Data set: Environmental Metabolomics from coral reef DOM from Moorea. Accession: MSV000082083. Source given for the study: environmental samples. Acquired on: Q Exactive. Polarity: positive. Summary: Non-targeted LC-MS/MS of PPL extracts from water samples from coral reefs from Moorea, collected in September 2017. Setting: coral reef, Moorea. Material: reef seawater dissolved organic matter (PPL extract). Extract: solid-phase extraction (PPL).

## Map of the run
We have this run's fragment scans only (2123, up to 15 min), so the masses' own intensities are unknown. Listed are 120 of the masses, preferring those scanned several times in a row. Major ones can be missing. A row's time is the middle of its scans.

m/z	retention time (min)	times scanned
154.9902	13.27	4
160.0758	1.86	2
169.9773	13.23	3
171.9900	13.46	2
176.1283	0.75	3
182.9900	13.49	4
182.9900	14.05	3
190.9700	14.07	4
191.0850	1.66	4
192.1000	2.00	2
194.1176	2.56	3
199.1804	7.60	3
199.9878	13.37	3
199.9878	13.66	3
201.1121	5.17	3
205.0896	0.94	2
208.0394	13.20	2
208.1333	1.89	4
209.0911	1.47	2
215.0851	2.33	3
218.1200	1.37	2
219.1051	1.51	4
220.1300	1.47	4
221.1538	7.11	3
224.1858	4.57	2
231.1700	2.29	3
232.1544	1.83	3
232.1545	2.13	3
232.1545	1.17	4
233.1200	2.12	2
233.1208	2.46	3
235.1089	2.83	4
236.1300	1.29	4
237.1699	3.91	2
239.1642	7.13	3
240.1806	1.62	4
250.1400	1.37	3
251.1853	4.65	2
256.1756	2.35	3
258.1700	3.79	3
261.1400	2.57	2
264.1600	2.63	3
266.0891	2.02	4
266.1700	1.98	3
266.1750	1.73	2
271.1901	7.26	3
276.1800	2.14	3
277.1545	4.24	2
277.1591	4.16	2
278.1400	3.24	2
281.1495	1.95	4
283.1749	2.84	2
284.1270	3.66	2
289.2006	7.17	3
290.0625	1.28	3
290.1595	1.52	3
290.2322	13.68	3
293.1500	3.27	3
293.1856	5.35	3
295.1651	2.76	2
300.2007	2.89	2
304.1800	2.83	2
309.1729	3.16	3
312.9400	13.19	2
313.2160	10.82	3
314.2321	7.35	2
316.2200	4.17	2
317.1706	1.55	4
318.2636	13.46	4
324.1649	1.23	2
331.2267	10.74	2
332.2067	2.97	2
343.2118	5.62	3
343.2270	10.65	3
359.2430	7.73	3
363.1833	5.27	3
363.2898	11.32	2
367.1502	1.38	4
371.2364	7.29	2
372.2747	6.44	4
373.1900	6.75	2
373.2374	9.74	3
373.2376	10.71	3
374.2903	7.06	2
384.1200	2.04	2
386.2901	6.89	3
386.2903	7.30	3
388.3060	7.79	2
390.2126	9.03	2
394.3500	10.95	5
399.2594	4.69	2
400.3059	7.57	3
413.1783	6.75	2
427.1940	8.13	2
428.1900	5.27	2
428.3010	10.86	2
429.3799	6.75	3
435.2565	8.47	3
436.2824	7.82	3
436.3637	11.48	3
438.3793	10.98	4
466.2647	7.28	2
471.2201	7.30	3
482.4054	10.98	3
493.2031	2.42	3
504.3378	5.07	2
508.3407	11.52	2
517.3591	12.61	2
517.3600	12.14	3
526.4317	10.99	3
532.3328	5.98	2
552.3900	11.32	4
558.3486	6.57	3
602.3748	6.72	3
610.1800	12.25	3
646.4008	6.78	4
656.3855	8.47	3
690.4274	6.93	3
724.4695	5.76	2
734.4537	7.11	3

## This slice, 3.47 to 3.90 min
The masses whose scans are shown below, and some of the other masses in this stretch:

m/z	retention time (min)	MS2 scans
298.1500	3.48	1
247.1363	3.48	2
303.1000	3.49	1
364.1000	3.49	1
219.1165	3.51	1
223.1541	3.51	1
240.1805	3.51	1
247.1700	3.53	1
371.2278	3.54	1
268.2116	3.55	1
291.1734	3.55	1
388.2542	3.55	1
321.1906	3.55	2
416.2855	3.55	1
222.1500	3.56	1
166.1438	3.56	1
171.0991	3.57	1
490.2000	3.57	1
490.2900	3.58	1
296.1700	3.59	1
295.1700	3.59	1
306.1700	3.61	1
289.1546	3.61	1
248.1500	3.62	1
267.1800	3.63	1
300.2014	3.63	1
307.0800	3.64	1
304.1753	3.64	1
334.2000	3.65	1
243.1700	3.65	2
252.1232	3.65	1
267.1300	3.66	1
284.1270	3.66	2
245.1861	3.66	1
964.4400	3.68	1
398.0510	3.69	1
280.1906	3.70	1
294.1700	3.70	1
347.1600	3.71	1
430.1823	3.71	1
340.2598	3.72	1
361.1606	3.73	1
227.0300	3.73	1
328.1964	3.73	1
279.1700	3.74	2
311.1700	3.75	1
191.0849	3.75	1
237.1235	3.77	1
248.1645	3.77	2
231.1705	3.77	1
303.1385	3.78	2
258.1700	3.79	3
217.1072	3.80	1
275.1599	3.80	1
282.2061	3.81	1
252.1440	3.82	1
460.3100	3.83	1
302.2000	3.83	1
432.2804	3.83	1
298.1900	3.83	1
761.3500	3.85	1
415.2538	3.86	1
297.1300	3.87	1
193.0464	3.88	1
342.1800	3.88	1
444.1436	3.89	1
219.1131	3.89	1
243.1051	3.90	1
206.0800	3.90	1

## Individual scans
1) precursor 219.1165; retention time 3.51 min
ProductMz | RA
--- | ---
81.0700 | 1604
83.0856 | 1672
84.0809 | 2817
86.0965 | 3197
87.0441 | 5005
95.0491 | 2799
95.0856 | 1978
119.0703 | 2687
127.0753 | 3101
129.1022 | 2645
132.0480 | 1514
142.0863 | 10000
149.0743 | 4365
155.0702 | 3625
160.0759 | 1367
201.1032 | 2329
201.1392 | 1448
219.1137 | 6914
Candidate ion formulas, none certain: C9H19N2O2S+ 0.74. If right, neutral C9H18N2O2S, [M+H]+. Under C9H19N2O2S+: assigned ions: 149.0743 C5H13N2OS+, 142.0863 C7H12NO2+, 132.0480 C5H10NOS+, 129.1022 C6H13N2O+, 127.0753 C7H11O2+, 95.0856 C7H11+, 95.0491 C6H7O+, 87.0441 C4H7O2+, 86.0965 C5H12N+, 84.0809 C5H10N+, 83.0856 C6H11+, 81.0700 C6H9+.

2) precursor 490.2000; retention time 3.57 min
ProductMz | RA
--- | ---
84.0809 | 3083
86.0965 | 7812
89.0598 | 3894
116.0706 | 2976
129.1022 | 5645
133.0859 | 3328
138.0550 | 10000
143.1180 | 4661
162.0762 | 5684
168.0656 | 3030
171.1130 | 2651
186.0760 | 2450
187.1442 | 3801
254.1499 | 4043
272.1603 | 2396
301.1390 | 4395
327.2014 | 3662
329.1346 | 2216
Candidate ion formulas, none certain: C24H32N3O6S+ 0.28. Small ions: 171.1130 C8H15N2O2+, 168.0656 C8H10NO3+, 162.0762 C6H12NO4+, 143.1180 C7H15N2O+, 138.0550 C7H8NO2+, 133.0859 C6H13O3+, 129.1022 C6H13N2O+, 116.0706 C5H10NO2+, 89.0598 C4H9O2+, 86.0965 C5H12N+, 84.0809 C5H10N+. Often a marker: 133.0859 (polyethylene glycol unit), 89.0598 (polyethylene glycol unit), 86.0965 (leucine or isoleucine immonium); isomers are possible.

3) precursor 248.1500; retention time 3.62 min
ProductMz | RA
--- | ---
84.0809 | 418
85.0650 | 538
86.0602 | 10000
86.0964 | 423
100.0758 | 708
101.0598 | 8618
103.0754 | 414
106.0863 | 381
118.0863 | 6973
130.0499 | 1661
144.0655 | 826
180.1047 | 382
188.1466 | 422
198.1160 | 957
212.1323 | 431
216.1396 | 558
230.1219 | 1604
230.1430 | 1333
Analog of Hopantenic acid (CC(C)(CO)C(O)C(=O)NCCCC(=O)O); mass difference +14.0157, +CH2. Formula C11H21NO5, [M+H]+. Suggests one more CH2 (methylated form or homolog). The formula is firmer than the structure.
Peak assignments:
85.0650 C5H9O+
86.0602 C4H8NO+
100.0758 C5H10NO+
101.0598 C5H9O2+
103.0754 C5H11O2+
118.0863 C5H12NO2+
130.0499 C5H8NO3+
144.0655 C6H10NO3+

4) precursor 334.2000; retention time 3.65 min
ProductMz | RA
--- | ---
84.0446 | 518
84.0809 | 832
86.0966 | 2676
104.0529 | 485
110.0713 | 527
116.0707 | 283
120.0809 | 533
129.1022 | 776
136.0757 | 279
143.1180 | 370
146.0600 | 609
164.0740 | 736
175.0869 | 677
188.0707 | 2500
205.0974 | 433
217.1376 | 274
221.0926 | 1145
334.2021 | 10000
Ion formula probably C19H28NO4+. This scan alone may not settle the call. Confidence 0.71.
Peak assignments:
84.0446 C4H6NO+
84.0809 C5H10N+
86.0966 C5H12N+
116.0707 C5H10NO2+
120.0809 C8H10N+
136.0757 C8H10NO+
146.0600 C9H8NO+
188.0707 C11H10NO2+
334.2021 precursor

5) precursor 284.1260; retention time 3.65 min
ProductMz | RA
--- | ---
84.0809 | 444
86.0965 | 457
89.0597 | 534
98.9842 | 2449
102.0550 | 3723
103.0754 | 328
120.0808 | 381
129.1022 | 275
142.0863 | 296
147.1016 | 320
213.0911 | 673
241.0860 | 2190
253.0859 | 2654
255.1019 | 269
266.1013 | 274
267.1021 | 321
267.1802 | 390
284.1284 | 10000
Small ions: 147.1016 C7H15O3+, 142.0863 C7H12NO2+, 129.1022 C6H13N2O+, 120.0808 C8H10N+, 103.0754 C5H11O2+, 102.0550 C4H8NO2+, 89.0597 C4H9O2+, 86.0965 C5H12N+, 84.0809 C5H10N+.

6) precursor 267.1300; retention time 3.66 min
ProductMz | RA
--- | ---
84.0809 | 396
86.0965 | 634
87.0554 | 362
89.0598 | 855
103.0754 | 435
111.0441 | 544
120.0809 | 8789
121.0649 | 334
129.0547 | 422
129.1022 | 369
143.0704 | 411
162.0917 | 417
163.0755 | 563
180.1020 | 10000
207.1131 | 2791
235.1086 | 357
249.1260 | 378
Small ions: 111.0441 C6H7O2+, 89.0598 C4H9O2+, 86.0965 C5H12N+.

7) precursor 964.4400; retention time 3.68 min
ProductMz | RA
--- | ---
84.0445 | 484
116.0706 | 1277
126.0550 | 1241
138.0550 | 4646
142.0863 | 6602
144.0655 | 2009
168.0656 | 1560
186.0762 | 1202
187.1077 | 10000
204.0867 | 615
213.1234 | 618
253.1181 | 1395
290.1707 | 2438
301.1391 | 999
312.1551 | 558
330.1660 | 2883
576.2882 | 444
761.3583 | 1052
C40H66N7O20+; most likely C40H65N7O20 as [M+H]+. No structure assigned. Confidence 0.91.
Peak assignments:
84.0445 C4H6NO+
116.0706 C5H10NO2+
126.0550 C6H8NO2+
138.0550 C7H8NO2+
142.0863 C7H12NO2+
144.0655 C6H10NO3+
168.0656 C8H10NO3+
186.0762 C8H12NO4+
187.1077 C8H15N2O3+
204.0867 C8H14NO5+
213.1234 C10H17N2O3+
253.1181 C12H17N2O4+
290.1707 C12H24N3O5+
301.1391 C13H21N2O6+
312.1551 C14H22N3O5+

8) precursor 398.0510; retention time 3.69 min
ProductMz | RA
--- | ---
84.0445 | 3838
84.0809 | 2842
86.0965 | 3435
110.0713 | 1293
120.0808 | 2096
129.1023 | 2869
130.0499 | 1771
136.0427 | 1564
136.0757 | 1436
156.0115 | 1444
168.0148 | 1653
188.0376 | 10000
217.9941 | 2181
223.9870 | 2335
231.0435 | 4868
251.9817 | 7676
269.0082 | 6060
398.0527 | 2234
C16H12F3N3O4P+ fits the precursor's mass; [M+H]+ of C16H11F3N3O4P. Structure not assigned.
Peak assignments:
84.0445 C4H6NO+
110.0713 C5H8N3+
120.0808 C8H10N+
136.0757 C8H10NO+
217.9941 C3H4F3N3O3P+
398.0527 precursor

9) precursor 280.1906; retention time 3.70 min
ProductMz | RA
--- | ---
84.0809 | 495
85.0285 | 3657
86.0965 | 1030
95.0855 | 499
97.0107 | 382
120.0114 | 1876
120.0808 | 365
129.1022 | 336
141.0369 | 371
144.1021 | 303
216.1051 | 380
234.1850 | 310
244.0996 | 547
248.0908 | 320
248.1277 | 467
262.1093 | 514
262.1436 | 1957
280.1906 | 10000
Ion formula C16H26NO3+; adduct and structure open. This scan alone may not settle the call.

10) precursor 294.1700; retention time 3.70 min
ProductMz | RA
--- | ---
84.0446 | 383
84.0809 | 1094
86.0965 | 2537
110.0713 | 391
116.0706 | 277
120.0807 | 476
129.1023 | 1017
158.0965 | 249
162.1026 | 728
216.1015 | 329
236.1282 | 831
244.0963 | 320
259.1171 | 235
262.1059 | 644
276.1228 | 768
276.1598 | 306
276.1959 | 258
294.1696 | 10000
Ion formula probably C16H24NO4+. Confidence 0.84.
Peak assignments:
84.0446 C4H6NO+
84.0809 C5H10N+
86.0965 C5H12N+
116.0706 C5H10NO2+
120.0807 C8H10N+
158.0965 C11H12N+
216.1015 C13H14NO2+
236.1282 C13H18NO3+ (loss of C3H6O)
276.1598 C16H22NO3+ (loss of H2O)
294.1696 precursor

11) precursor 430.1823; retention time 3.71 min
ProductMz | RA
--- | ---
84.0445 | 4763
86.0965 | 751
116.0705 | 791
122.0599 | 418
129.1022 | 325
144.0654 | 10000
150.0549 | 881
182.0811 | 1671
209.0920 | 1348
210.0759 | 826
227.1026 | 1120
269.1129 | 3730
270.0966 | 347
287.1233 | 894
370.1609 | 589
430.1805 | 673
Ion formula probably C18H28N3O9+. Confidence 0.54.
Peak assignments:
84.0445 C4H6NO+
86.0965 C5H12N+
116.0705 C5H10NO2+
122.0599 C7H8NO+
144.0654 C6H10NO3+
150.0549 C8H8NO2+
182.0811 C9H12NO3+
209.0920 C10H13N2O3+
210.0759 C10H12NO4+
227.1026 C10H15N2O4+
269.1129 C12H17N2O5+
287.1233 C12H19N2O6+
370.1609 C16H24N3O7+ (loss of C2H4O2)
430.1805 precursor

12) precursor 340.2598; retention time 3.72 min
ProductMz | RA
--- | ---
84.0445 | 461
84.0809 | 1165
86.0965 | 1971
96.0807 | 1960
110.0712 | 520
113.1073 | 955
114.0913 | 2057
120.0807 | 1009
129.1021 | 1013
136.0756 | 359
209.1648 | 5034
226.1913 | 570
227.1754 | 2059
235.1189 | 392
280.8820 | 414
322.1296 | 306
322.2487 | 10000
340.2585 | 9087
[M+H]+ of C18H33N3O3; best candidate, uncertain: O=C1CCCCCNC(=O)CCCCCNC(=O)CCCCCN1. Confidence 0.65. Likely class: Lactams.
Chance of each structure:
O=C1CCCCCNC(=O)CCCCCNC(=O)CCCCCN1 as [M+H]+ (0.65)
6-[6-(6-aminohexanoylamino)hexanoylamino]hexanoic acid, NCCCCCC(=O)NCCCCCC(=O)NCCCCCC(=O)O as [M+H-H2O]+ (0.03)
none of these (0.32)
Peak assignments:
84.0445 C4H6NO+
84.0809 C5H10N+
86.0965 C5H12N+
96.0807 C6H10N+
110.0712 C5H8N3+
113.1073 C6H13N2+
114.0913 C6H12NO+
120.0807 C8H10N+
129.1021 C6H13N2O+
209.1648 C12H21N2O+
226.1913 C12H24N3O+
227.1754 C12H23N2O2+
322.2487 C18H32N3O2+ (loss of H2O)
340.2585 precursor

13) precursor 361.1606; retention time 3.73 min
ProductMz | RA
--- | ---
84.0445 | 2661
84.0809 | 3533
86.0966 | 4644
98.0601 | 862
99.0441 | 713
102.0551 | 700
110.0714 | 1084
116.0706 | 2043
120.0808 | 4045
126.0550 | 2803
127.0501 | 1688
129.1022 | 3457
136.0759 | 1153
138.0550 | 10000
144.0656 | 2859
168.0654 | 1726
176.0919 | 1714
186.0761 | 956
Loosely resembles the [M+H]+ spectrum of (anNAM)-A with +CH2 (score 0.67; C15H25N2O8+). Candidate ion formulas, none certain: C15H25N2O8+ 0.82. If right, neutral C15H24N2O8, [M+H]+. Under C15H25N2O8+: fragments: 186.0761 C8H12NO4+, 176.0919 C7H14NO4+, 168.0654 C8H10NO3+, 144.0656 C6H10NO3+, 138.0550 C7H8NO2+, 136.0759 C8H10NO+, 129.1022 C6H13N2O+, 127.0501 C5H7N2O2+, 126.0550 C6H8NO2+, 120.0808 C8H10N+, 116.0706 C5H10NO2+, 102.0551 C4H8NO2+, 99.0441 C5H7O2+, 98.0601 C5H8NO+, 86.0966 C5H12N+, 84.0809 C5H10N+, 84.0445 C4H6NO+.

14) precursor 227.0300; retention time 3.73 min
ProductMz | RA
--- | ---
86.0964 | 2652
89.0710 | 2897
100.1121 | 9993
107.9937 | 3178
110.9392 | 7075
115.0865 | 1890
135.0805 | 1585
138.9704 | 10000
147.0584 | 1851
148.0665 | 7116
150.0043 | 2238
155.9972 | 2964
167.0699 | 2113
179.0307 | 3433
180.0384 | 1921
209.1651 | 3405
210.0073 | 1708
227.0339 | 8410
No annotation.

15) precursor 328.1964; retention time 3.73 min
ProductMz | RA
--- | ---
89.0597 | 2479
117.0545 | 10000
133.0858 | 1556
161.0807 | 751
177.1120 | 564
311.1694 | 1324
[M+NH4]+ of C13H26O8, probably COC(=O)COCCOCCOCCOCCOCCO. Confidence 0.73. Likely class: Carboxylic acids and derivatives.
Chance of each structure for C13H26O8 [M+NH4]+:
COC(=O)COCCOCCOCCOCCOCCO (0.73)
none of these (0.27)
Peak assignments:
89.0597 C4H9O2+
117.0545 C5H9O3+
133.0858 C6H13O3+
161.0807 C7H13O4+
177.1120 C8H17O4+
311.1694 C13H27O8+ (loss of NH3)

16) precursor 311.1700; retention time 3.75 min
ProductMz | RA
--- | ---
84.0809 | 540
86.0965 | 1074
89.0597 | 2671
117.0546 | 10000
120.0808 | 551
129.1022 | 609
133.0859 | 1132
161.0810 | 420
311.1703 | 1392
Comes out with scan 15, and the two masses fit one molecule, C13H26O8, as [M+NH4]+ there and [M+H]+ here. From this scan alone: Small ions: 133.0859 C6H13O3+, 129.1022 C6H13N2O+, 120.0808 C8H10N+, 117.0546 C5H9O3+, 89.0597 C4H9O2+, 86.0965 C5H12N+, 84.0809 C5H10N+. Often a marker: 89.0597 (polyethylene glycol unit); isomers are possible.

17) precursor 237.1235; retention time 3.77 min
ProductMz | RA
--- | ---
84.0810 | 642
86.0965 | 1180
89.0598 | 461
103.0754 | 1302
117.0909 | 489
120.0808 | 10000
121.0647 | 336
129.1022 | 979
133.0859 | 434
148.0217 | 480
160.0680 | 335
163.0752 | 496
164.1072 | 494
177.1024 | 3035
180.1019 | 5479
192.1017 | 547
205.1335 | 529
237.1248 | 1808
Tentatively methyl (2S)-2-[(2-aminoacetyl)amino]-3-phenylpropanoate, COC(=O)C(Cc1ccccc1)NC(=O)CN or a related isomer (C12H16N2O3, [M+H]+). Confidence 0.52. Likely class: Carboxylic acids and derivatives.
Peak assignments:
84.0810 C5H10N+
86.0965 C5H12N+
103.0754 C5H11O2+
117.0909 C6H13O2+
120.0808 C8H10N+
129.1022 C6H13N2O+
163.0752 C10H11O2+ (loss of C2H6N2O)
164.1072 C10H14NO+ (loss of C2H3NO2)
177.1024 C10H13N2O+ (loss of C2H4O2)
180.1019 C10H14NO2+ (loss of C2H3NO)
192.1017 C11H14NO2+ (loss of CH3NO)
237.1248 precursor

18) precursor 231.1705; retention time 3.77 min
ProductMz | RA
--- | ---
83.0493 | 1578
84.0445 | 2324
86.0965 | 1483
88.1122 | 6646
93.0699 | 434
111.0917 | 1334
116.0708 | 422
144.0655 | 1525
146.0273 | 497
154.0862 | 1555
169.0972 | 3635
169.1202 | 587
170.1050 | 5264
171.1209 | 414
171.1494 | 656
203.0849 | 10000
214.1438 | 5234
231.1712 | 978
C11H23N2O3+; most likely C11H22N2O3 as [M+H]+. No structure assigned. Confidence 0.93. Likely class: Carboxylic acids and derivatives.
Peak assignments:
83.0493 C5H7O+
84.0445 C4H6NO+
86.0965 C5H12N+
88.1122 C5H14N+
93.0699 C7H9+
111.0917 C6H11N2+
116.0708 C5H10NO2+
144.0655 C6H10NO3+ (loss of C5H13N)
154.0862 C8H12NO2+
169.0972 C8H13N2O2+
171.1494 C9H19N2O+ (loss of C2H4O2)
214.1438 C11H20NO3+ (loss of NH3)
231.1712 precursor

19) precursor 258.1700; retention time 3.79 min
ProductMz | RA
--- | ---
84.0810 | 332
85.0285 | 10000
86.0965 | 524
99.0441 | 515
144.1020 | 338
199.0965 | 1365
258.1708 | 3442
CAR 6:1, C13H23NO4, [M+H]+; acylcarnitine by its class-specific fragments.
Peak assignments:
85.0285 C4H5O2+
86.0965 C5H12N+
99.0441 C5H7O2+
199.0965 C10H15O4+ (loss of C3H9N)
258.1708 precursor

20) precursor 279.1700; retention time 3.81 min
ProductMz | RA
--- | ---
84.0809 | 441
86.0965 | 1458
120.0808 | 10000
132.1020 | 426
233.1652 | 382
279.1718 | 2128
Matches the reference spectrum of H-Phe-Leu-OH. Formula C15H22N2O3, ion [M+H]+, structure CC(C)CC(NC(=O)C(N)Cc1ccccc1)C(=O)O. Ambiguous: Phenylalanylisoleucine (CCC(C)C(NC(=O)C(N)Cc1ccccc1)C(=O)O) fits too.
Peak assignments:
84.0809 C5H10N+
86.0965 C5H12N+
120.0808 C8H10N+
132.1020 C6H14NO2+
233.1652 C14H21N2O+ (loss of CH2O2)
279.1718 precursor

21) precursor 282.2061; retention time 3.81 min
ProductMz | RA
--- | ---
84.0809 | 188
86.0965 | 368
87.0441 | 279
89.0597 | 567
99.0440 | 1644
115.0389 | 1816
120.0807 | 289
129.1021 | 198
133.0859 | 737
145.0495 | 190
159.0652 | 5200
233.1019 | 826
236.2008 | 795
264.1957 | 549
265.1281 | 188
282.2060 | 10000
Ion formula probably C16H28NO3+. Confidence 0.68.
Peak assignments:
86.0965 C5H12N+
87.0441 C4H7O2+
99.0440 C5H7O2+
115.0389 C5H7O3+
120.0807 C8H10N+
236.2008 C15H26NO+ (loss of CH2O2)
264.1957 C16H26NO2+ (loss of H2O)
282.2060 precursor

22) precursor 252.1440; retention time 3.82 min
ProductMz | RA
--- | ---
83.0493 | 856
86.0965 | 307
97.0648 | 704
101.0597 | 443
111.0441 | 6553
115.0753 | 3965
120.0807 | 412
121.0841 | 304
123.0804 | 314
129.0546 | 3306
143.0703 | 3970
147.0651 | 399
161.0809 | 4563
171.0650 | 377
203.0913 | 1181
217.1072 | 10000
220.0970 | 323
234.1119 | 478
C10H22NO6+; most likely C10H18O6 as [M+NH4]+. No structure assigned. Confidence 0.99.
Peak assignments:
83.0493 C5H7O+
97.0648 C6H9O+
101.0597 C5H9O2+
111.0441 C6H7O2+
115.0753 C6H11O2+
129.0546 C6H9O3+
143.0703 C7H11O3+
161.0809 C7H13O4+ (loss of C3H9NO2)
203.0913 C9H15O5+
217.1072 C10H17O5+ (loss of H2O + NH3)

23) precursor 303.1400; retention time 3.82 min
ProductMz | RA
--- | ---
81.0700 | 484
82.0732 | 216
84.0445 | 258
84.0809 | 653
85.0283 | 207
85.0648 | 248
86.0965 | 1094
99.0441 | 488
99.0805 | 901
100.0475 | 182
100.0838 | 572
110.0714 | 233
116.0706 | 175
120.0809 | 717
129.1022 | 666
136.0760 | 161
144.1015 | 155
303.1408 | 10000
Small ions: 110.0714 C5H8N3+, 99.0805 C6H11O+, 99.0441 C5H7O2+, 86.0965 C5H12N+, 85.0648 C5H9O+, 85.0283 C4H5O2+, 84.0809 C5H10N+, 84.0445 C4H6NO+, 81.0700 C6H9+. Often a marker: 110.0714 (histidine immonium), 86.0965 (leucine or isoleucine immonium), 84.0809 (lysine or pipecolate immonium); isomers are possible.

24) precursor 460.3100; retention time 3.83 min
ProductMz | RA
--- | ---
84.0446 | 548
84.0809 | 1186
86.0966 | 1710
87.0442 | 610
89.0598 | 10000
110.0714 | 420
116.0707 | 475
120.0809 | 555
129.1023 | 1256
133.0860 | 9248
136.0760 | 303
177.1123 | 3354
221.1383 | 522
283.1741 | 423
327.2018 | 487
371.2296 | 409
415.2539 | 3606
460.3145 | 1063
[M+NH4]+ of C20H42O10; best candidate, uncertain: PEG-10EO, CCOCCOCCOCCOCCOCCOCCOCCOCCOCCO. Confidence 0.52. Likely class: Organooxygen compounds.
Chance of each structure for C20H42O10 [M+NH4]+:
PEG-10EO, CCOCCOCCOCCOCCOCCOCCOCCOCCOCCO (0.52)
none of these (0.48)
Peak assignments:
87.0442 C4H7O2+
89.0598 C4H9O2+
133.0860 C6H13O3+
177.1123 C8H17O4+
221.1383 C10H21O5+
283.1741 C12H27O7+
327.2018 C14H31O8+
415.2539 C18H39O10+ (loss of C2H7N)
460.3145 precursor

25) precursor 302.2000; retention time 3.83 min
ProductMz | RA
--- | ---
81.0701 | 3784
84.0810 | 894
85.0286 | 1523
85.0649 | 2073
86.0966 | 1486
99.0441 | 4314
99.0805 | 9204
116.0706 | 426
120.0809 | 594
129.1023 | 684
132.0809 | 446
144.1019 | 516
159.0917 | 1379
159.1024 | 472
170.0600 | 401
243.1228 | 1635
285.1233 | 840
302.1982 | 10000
Small ions: 129.1023 C6H13N2O+, 99.0805 C6H11O+, 99.0441 C5H7O2+, 86.0966 C5H12N+, 85.0649 C5H9O+, 85.0286 C4H5O2+, 84.0810 C5H10N+, 81.0701 C6H9+. Often a marker: 86.0966 (leucine or isoleucine immonium); isomers are possible.

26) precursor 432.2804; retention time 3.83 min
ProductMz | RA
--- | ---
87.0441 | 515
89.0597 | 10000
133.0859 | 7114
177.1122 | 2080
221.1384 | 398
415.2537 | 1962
[M+NH4]+ of C18H38O10, probably Nonaethylene glycol, OCCOCCOCCOCCOCCOCCOCCOCCOCCO. Confidence 0.88.
Chance of each structure for C18H38O10 [M+NH4]+:
Nonaethylene glycol, OCCOCCOCCOCCOCCOCCOCCOCCOCCO (0.88)
none of these (0.12)
Peak assignments:
87.0441 C4H7O2+
89.0597 C4H9O2+
133.0859 C6H13O3+
177.1122 C8H17O4+
415.2537 C18H39O10+ (loss of NH3)

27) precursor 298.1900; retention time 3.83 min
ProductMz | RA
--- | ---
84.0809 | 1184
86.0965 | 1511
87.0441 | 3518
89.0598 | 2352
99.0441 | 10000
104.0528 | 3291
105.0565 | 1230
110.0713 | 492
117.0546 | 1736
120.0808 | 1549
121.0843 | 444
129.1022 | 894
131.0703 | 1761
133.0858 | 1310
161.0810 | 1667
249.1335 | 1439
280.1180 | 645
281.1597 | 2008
Small ions: 133.0858 C6H13O3+, 129.1022 C6H13N2O+, 120.0808 C8H10N+, 89.0598 C4H9O2+, 87.0441 C4H7O2+, 86.0965 C5H12N+, 84.0809 C5H10N+. Often a marker: 120.0808 (phenylalanine immonium), 89.0598 (polyethylene glycol unit), 86.0965 (leucine or isoleucine immonium); isomers are possible.

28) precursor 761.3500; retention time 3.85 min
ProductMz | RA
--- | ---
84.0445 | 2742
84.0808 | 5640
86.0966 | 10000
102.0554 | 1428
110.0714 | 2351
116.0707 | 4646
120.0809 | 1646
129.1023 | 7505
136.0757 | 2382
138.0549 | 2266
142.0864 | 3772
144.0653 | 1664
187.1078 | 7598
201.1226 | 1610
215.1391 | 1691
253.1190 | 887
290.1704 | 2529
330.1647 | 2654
Small ions: 144.0653 C6H10NO3+, 142.0864 C7H12NO2+, 138.0549 C7H8NO2+, 136.0757 C8H10NO+, 129.1023 C6H13N2O+, 120.0809 C8H10N+, 116.0707 C5H10NO2+, 110.0714 C5H8N3+, 102.0554 C4H8NO2+, 86.0966 C5H12N+, 84.0808 C5H10N+, 84.0445 C4H6NO+. Often a marker: 136.0757 (tyrosine immonium), 120.0809 (phenylalanine immonium), 110.0714 (histidine immonium); isomers are possible.

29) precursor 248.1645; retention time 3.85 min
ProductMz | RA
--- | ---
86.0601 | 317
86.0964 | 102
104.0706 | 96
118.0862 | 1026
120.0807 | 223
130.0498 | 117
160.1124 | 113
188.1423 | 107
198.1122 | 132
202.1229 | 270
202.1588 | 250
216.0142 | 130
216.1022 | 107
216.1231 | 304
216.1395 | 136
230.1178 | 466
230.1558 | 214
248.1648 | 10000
Ion formula C15H22NO2+; adduct and structure open. Confidence 0.99.
Peak assignments:
86.0601 C4H8NO+
86.0964 C5H12N+
104.0706 C4H10NO2+
118.0862 C5H12NO2+
120.0807 C8H10N+
160.1124 C11H14N+ (loss of C4H8O2)
202.1229 C13H16NO+ (loss of C2H6O)
202.1588 C14H20N+ (loss of CH2O2)
248.1648 precursor

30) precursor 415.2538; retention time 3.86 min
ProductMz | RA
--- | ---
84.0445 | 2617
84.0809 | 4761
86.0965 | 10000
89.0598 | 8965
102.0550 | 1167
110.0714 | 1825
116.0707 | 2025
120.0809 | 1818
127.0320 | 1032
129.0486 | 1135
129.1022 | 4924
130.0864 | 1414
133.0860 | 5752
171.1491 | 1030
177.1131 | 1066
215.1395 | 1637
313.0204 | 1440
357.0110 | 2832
Elutes with scan 26, and the two masses fit one molecule, C18H38O10, as [M+NH4]+ there and [M+H]+ here. Without that clue: Small ions: 171.1491 C9H19N2O+, 133.0860 C6H13O3+, 130.0864 C6H12NO2+, 129.1022 C6H13N2O+, 120.0809 C8H10N+, 116.0707 C5H10NO2+, 110.0714 C5H8N3+, 102.0550 C4H8NO2+, 89.0598 C4H9O2+, 86.0965 C5H12N+, 84.0809 C5H10N+, 84.0445 C4H6NO+. Often a marker: 133.0860 (polyethylene glycol unit), 120.0809 (phenylalanine immonium), 110.0714 (histidine immonium); isomers are possible.

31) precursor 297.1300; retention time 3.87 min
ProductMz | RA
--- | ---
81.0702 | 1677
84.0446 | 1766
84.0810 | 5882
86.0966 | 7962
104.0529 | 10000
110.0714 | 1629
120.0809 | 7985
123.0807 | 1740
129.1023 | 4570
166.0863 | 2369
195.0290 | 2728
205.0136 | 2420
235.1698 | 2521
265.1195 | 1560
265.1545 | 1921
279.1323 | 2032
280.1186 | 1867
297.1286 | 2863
Small ions: 129.1023 C6H13N2O+, 123.0807 C8H11O+, 110.0714 C5H8N3+, 86.0966 C5H12N+, 84.0810 C5H10N+, 84.0446 C4H6NO+, 81.0702 C6H9+. Often a marker: 110.0714 (histidine immonium), 86.0966 (leucine or isoleucine immonium), 84.0810 (lysine or pipecolate immonium); isomers are possible.

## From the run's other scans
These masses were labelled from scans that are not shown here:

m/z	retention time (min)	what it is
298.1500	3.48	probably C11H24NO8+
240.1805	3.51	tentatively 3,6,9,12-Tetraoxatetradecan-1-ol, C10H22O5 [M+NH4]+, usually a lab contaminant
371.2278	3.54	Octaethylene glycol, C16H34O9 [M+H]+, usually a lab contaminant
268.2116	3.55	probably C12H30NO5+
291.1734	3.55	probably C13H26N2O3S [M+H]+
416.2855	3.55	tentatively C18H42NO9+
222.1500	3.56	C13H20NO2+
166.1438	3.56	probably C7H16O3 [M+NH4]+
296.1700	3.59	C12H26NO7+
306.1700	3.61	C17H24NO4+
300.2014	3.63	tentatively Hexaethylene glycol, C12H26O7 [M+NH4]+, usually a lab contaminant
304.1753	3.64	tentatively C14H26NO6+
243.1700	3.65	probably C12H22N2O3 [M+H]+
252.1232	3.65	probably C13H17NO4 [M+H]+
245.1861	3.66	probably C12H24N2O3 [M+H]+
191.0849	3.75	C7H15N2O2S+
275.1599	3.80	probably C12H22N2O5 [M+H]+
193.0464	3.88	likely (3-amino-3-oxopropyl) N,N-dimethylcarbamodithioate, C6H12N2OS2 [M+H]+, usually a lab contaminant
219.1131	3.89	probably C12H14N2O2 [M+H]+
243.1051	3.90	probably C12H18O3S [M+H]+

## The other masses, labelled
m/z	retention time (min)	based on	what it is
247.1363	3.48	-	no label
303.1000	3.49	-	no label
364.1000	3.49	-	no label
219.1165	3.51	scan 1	no label
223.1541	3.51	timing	probably [M+H]+ of the molecule that gives 240.1805 (tentatively 3,6,9,12-Tetraoxatetradecan-1-ol), usually a lab contaminant
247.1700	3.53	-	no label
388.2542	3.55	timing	probably [M+NH4]+ of the molecule that gives 371.2278 (Octaethylene glycol), usually a lab contaminant
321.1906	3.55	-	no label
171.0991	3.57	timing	probably [M+Na]+ of the molecule that gives 166.1438 (C7H16O3)
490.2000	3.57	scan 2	no label
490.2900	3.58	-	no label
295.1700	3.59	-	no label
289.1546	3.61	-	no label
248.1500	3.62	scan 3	probably C11H21NO5 [M+H]+
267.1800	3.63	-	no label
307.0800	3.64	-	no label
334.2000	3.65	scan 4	tentatively C19H28NO4+
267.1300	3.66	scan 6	no label
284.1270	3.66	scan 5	no label
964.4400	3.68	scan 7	probably C40H65N7O20 [M+H]+
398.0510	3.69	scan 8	probably C16H11F3N3O4P [M+H]+
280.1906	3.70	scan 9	probably C16H26NO3+
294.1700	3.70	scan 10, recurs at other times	tentatively C16H24NO4+ (perhaps background, or a peak's tail)
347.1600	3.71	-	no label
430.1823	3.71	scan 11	tentatively C18H28N3O9+
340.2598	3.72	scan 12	tentatively O=C1CCCCCNC(=O)CCCCCNC(=O)CCCCCN1, C18H33N3O3 [M+H]+, usually a lab contaminant
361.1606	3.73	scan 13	no label
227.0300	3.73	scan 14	no label
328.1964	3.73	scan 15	likely COC(=O)COCCOCCOCCOCCOCCO, C13H26O8 [M+NH4]+, usually a lab contaminant
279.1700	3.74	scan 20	putatively H-Phe-Leu-OH or an isomer, C15H22N2O3 [M+H]+
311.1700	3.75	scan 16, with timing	probably [M+H]+ of the molecule that gives 328.1964 (likely COC(=O)COCCOCCOCCOCCOCCO), usually a lab contaminant
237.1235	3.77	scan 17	tentatively methyl (2S)-2-[(2-aminoacetyl)amino]-3-phenylpropanoate or an isomer, C12H16N2O3 [M+H]+
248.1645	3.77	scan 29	C15H22NO2+
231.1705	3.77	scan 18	probably C11H22N2O3 [M+H]+
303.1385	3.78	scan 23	no label
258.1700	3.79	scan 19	CAR 6:1, C13H23NO4 [M+H]+
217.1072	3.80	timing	probably [M+H-H2O]+ of the molecule that gives 252.1440 (C10H18O6)
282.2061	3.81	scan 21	tentatively C16H28NO3+
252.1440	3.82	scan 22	probably C10H18O6 [M+NH4]+
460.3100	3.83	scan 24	tentatively PEG-10EO, C20H42O10 [M+NH4]+, usually a lab contaminant
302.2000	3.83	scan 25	no label
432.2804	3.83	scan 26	likely Nonaethylene glycol, C18H38O10 [M+NH4]+, usually a lab contaminant
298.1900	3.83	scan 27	no label
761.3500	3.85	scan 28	no label
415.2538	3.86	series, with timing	probably [M+H]+ of the molecule that gives 432.2804 (likely Nonaethylene glycol), usually a lab contaminant
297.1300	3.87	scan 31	no label
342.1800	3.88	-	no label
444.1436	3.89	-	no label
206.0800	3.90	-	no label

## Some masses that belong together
- At 3.51 min, 2 masses probably come from one molecule, tentatively 3,6,9,12-Tetraoxatetradecan-1-ol (C10H22O5), usually a lab contaminant: 240.1805 [M+NH4]+ and 223.1541 [M+H]+.
- At 3.54 min, 2 masses probably come from one molecule, Octaethylene glycol (C16H34O9), usually a lab contaminant: 371.2278 [M+H]+ and 388.2542 [M+NH4]+.
- At 3.56 min, 2 masses probably come from one molecule, C7H16O3: 166.1438 [M+NH4]+ and 171.0991 [M+Na]+.
- At 3.73 min, 2 masses probably come from one molecule, likely COC(=O)COCCOCCOCCOCCOCCO (C13H26O8), usually a lab contaminant: 328.1964 [M+NH4]+ and 311.1700 [M+H]+.
- At 3.82 min, 2 masses probably come from one molecule, C10H18O6: 252.1440 [M+NH4]+ and 217.1072 [M+H-H2O]+.
- At 3.83 min, 2 masses probably come from one molecule, likely Nonaethylene glycol (C18H38O10), usually a lab contaminant: 432.2804 [M+NH4]+ and 415.2538 [M+H]+.